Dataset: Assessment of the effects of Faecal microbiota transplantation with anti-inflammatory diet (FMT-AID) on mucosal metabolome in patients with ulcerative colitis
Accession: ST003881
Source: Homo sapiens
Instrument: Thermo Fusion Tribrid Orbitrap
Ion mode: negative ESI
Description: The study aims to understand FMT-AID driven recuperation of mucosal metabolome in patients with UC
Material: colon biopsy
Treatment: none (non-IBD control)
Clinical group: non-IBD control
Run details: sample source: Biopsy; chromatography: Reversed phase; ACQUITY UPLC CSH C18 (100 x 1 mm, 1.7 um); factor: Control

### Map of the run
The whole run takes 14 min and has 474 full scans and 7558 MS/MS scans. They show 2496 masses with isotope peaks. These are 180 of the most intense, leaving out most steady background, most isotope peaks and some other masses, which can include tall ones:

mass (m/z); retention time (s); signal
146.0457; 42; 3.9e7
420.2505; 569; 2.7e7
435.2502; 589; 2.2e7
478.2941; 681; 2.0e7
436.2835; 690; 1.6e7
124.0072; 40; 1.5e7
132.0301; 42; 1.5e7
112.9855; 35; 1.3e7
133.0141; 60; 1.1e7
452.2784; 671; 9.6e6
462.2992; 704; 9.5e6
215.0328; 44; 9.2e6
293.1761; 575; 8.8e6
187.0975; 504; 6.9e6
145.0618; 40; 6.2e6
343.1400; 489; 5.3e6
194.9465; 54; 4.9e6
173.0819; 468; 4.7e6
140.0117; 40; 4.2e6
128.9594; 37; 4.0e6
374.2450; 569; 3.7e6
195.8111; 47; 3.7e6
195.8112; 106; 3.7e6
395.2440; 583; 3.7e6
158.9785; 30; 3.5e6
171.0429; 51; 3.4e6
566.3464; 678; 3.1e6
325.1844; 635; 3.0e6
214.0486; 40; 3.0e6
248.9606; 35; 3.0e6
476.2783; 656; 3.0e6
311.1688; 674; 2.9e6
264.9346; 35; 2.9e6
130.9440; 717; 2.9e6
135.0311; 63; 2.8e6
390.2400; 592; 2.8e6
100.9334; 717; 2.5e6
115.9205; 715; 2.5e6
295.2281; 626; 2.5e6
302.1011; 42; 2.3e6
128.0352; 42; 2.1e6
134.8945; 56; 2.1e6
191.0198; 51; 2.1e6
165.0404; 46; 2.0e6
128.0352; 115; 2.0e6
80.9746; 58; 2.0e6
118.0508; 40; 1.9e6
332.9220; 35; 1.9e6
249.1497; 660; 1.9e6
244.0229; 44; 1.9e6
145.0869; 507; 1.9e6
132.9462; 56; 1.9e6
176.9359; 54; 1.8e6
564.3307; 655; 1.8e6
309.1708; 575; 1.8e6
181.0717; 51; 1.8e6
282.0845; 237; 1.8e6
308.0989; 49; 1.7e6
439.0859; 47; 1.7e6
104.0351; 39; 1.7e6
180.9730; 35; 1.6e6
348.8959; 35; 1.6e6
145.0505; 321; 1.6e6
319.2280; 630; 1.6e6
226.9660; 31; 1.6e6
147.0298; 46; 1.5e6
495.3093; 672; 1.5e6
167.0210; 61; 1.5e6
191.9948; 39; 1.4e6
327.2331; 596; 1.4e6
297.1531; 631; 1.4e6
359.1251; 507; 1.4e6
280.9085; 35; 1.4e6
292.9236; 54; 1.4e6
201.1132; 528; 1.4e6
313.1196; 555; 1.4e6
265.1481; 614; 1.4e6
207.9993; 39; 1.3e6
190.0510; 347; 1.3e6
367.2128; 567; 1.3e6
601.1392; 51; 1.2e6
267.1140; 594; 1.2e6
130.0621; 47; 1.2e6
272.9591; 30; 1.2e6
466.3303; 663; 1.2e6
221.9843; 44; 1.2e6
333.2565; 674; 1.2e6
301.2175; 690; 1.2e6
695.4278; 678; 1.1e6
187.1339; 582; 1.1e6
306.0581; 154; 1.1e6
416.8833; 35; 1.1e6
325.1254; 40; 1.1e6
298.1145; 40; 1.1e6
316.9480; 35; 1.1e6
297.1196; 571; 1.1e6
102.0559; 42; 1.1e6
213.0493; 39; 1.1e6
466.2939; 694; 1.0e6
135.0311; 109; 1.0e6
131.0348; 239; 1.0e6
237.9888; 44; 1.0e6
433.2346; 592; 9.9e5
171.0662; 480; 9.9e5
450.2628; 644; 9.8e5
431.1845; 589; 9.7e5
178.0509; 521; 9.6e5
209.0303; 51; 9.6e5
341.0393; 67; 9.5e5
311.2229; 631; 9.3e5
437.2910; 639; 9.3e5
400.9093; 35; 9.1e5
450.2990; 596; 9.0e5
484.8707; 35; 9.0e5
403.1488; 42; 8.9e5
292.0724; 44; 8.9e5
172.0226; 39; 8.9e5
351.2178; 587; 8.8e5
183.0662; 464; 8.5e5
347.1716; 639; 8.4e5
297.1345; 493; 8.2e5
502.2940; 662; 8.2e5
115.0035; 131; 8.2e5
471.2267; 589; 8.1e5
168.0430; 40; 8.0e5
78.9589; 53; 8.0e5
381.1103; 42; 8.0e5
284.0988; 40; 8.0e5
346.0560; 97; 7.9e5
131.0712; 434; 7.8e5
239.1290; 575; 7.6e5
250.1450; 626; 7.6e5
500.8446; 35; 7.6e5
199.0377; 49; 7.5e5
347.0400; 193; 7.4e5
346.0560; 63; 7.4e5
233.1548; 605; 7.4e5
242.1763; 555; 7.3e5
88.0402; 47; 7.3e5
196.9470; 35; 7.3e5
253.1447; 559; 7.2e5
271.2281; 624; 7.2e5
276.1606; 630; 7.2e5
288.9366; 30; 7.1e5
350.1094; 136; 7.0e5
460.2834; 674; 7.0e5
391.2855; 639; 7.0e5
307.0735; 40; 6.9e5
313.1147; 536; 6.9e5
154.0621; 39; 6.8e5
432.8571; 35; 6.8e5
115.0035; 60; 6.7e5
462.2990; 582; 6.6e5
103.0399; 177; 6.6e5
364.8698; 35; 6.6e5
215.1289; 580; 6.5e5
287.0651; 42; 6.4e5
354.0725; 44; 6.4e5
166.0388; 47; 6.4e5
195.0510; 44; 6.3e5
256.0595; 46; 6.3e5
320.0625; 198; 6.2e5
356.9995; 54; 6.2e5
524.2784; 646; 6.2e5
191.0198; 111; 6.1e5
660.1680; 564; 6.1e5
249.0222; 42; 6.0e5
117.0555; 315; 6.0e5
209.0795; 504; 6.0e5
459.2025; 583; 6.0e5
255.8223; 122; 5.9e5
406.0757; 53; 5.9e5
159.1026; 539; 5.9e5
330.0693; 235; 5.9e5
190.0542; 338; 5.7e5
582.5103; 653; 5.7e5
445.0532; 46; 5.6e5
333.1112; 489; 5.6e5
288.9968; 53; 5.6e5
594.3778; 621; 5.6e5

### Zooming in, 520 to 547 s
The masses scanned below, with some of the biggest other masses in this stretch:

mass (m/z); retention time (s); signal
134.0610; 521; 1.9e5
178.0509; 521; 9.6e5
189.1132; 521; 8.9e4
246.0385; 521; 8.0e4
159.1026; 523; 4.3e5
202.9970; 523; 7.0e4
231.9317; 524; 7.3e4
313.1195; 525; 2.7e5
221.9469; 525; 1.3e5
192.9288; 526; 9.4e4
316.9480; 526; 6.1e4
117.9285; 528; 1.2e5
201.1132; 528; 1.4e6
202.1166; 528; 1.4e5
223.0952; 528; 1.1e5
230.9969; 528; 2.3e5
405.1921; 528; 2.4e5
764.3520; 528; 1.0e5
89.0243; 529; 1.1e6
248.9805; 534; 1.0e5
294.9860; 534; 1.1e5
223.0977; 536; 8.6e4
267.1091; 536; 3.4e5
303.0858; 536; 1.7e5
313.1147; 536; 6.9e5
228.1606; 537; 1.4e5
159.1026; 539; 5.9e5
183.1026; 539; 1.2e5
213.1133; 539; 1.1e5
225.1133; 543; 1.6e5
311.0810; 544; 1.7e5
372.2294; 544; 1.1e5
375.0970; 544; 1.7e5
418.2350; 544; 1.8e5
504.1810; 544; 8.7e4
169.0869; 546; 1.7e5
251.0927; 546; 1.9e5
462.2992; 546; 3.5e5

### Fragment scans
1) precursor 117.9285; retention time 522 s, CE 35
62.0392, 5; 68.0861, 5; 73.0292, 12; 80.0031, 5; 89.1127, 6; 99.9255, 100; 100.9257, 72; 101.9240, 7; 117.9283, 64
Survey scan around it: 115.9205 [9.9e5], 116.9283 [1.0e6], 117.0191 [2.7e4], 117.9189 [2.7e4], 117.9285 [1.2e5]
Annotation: Reads as inorganic or metal-containing ion.

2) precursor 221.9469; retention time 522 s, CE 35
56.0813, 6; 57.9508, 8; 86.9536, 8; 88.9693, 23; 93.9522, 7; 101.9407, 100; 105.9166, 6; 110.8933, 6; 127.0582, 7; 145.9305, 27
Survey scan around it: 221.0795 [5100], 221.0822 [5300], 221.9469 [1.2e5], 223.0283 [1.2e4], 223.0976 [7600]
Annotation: Reads as inorganic or metal-containing ion.

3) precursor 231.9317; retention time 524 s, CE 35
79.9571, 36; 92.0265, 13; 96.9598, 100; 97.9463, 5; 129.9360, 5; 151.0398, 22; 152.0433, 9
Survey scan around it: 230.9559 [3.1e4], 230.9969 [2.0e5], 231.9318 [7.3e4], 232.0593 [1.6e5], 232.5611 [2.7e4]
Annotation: Reads as inorganic or metal-containing ion. This scan alone may not settle the call. The spectrum may be mixed.

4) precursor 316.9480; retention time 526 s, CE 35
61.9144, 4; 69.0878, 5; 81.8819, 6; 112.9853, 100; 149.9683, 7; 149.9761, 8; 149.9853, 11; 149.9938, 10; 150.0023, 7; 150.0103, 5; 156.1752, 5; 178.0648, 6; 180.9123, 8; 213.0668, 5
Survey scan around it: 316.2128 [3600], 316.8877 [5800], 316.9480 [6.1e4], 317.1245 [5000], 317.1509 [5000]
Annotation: Reads as inorganic or metal-containing ion.

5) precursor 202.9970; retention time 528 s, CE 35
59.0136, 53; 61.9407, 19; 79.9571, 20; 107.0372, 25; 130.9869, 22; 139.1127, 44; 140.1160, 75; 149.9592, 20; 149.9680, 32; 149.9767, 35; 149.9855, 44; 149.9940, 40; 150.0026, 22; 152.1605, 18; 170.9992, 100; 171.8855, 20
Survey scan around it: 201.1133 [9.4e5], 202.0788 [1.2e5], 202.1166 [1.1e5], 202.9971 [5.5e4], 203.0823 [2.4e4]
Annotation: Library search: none. No formula scored well. The spectrum may be mixed.

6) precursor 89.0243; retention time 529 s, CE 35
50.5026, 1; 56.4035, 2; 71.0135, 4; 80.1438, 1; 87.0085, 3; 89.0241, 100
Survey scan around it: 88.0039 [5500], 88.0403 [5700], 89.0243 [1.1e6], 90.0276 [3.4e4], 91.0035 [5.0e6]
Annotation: Ion C3H5O3-, likely [M-H]- of C3H6O3; structure open.

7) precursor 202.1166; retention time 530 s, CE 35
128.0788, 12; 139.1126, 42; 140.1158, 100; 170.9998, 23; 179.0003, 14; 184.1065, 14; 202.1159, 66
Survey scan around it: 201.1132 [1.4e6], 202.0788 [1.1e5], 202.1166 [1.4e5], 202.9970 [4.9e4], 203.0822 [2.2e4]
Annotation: The ion is C10H17O4-. What was isolated is the M+1 isotope of that ion.

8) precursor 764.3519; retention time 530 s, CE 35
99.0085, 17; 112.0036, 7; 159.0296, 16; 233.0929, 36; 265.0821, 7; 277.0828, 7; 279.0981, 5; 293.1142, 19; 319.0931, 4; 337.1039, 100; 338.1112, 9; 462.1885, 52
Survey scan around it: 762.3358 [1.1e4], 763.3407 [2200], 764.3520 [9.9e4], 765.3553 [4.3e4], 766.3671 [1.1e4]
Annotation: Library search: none. No formula scored well.

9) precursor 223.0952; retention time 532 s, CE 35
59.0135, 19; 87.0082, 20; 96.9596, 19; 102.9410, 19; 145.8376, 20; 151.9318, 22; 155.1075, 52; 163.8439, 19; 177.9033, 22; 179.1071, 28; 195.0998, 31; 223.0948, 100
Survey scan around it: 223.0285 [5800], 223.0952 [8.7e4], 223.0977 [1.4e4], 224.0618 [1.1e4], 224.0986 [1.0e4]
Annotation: The ion is C10H16NaO4-. Another ion of the same compound would help confirm this.

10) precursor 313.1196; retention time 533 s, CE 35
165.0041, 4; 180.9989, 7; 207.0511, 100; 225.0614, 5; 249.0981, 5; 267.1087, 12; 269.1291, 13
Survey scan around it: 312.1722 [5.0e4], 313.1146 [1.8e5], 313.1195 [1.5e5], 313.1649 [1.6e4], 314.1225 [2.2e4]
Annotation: Best ion formula, uncertain: C17H17N2O4-. This scan alone may not settle the call. Much of the strong signal is not assigned to this ion. The spectrum may be mixed.

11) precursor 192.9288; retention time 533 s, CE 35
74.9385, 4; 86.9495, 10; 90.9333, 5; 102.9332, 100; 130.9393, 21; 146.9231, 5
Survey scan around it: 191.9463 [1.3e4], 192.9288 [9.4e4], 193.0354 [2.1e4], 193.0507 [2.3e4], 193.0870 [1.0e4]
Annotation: Reads as inorganic or metal-containing ion.

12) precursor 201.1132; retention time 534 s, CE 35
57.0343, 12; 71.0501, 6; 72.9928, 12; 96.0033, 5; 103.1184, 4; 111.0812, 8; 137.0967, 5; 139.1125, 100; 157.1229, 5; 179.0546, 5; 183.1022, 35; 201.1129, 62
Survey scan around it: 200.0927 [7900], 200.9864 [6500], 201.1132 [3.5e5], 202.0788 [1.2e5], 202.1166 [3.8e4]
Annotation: The precursor loses H2O (water) to 183.1022. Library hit: Sebacic acid; C10H18O4; [M-H]-; O=C(O)CCCCCCCCC(=O)O. Shorthand FA 10:1;O2.

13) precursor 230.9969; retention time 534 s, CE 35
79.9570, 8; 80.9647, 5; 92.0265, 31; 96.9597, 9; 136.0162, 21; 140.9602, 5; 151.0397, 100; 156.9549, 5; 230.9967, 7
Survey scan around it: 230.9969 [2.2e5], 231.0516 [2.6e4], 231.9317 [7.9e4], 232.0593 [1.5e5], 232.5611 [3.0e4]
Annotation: Peaks explained: 151.0397 C8H7O3-, 96.9597 HO4S-, 80.9647 HO3S-. Ion C8H7O6S-, likely [M-H]- of C8H8O6S; structure open.
Structure candidates for C8H8O6S [M-H]-, most likely first:
- methyl-4-hydroxybenzoate O-sulfate, COC(=O)c1ccc(OS(=O)(=O)O)cc1: 27%
- Vanillin-4-sulfate, COc1cc(C=O)ccc1OS(=O)(=O)O: 4%
- COC(=O)c1cccc(OS(=O)(=O)O)c1 (in silico): 4%
- something else: 65%

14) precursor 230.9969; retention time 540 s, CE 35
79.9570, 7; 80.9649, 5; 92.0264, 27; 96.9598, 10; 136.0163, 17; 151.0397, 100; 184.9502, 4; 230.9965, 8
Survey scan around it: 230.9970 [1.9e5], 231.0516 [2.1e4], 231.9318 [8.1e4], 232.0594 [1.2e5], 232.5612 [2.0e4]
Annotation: Fragments: 151.0397 C8H7O3-, 96.9598 HO4S-, 80.9649 HO3S-. Ion C8H7O6S-, likely [M-H]- of C8H8O6S; structure open.
Structure candidates for C8H8O6S [M-H]-, most likely first:
- methyl-4-hydroxybenzoate O-sulfate, COC(=O)c1ccc(OS(=O)(=O)O)cc1: 27%
- Vanillin-4-sulfate, COc1cc(C=O)ccc1OS(=O)(=O)O: 4%
- COC(=O)c1cccc(OS(=O)(=O)O)c1 (in silico): 4%
- something else: 65%

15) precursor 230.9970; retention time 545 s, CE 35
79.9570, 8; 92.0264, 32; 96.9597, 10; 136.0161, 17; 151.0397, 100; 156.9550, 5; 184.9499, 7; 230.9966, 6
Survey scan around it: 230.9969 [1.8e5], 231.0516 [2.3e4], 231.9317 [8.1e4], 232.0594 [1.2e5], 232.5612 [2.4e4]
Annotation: Assigned ions: 151.0397 C8H7O3-, 96.9597 HO4S-. Ion C8H7O6S-, likely [M-H]- of C8H8O6S; structure open.
Structure candidates for C8H8O6S [M-H]-, most likely first:
- methyl-4-hydroxybenzoate O-sulfate, COC(=O)c1ccc(OS(=O)(=O)O)cc1: 27%
- Vanillin-4-sulfate, COc1cc(C=O)ccc1OS(=O)(=O)O: 4%
- COC(=O)c1cccc(OS(=O)(=O)O)c1 (in silico): 4%
- something else: 65%

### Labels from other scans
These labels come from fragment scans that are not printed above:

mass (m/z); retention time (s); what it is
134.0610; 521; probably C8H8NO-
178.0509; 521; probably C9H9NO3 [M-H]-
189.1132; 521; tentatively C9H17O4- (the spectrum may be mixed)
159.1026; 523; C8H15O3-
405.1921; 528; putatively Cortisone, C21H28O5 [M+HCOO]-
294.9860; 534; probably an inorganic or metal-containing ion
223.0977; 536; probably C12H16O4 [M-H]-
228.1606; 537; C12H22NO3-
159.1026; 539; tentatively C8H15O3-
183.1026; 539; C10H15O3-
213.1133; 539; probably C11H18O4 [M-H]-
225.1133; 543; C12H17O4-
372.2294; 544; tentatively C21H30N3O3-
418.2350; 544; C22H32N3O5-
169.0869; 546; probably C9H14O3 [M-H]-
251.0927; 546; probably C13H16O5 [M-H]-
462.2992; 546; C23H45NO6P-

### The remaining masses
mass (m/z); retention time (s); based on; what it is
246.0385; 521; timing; probably [M-H+HCOONa]- of the molecule that gives 178.0509 (C9H9NO3)
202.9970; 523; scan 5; unassigned
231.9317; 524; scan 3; probably an inorganic or metal-containing ion
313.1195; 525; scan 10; tentatively C17H17N2O4- (the spectrum may be mixed)
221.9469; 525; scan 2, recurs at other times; probably an inorganic or metal-containing ion (perhaps background, or a peak's tail)
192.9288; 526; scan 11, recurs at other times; probably an inorganic or metal-containing ion (perhaps background, or a peak's tail)
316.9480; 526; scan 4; probably an inorganic or metal-containing ion
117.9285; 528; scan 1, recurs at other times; probably an inorganic or metal-containing ion (perhaps background, or a peak's tail)
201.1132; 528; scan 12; putatively Sebacic acid, C10H18O4 [M-H]-
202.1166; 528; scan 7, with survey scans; probably an isotope peak of 201.1132
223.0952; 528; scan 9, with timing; probably [M+Na-2H]- of the molecule that gives 201.1132 (putatively Sebacic acid)
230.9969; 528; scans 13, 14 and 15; probably C8H8O6S [M-H]-
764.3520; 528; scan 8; unassigned
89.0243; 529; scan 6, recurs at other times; probably C3H6O3 [M-H]- (perhaps background, or a peak's tail)
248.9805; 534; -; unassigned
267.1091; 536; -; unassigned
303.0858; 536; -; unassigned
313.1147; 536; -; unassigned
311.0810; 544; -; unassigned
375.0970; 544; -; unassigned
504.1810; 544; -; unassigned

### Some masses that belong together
- At 521 s, 2 masses probably come from one molecule, C9H9NO3: 178.0509 [M-H]- and 246.0385 [M-H+HCOONa]-.
- At 528 s, 2 masses probably come from one molecule, putatively Sebacic acid (C10H18O4): 201.1132 [M-H]- and 223.0952 [M+Na-2H]-.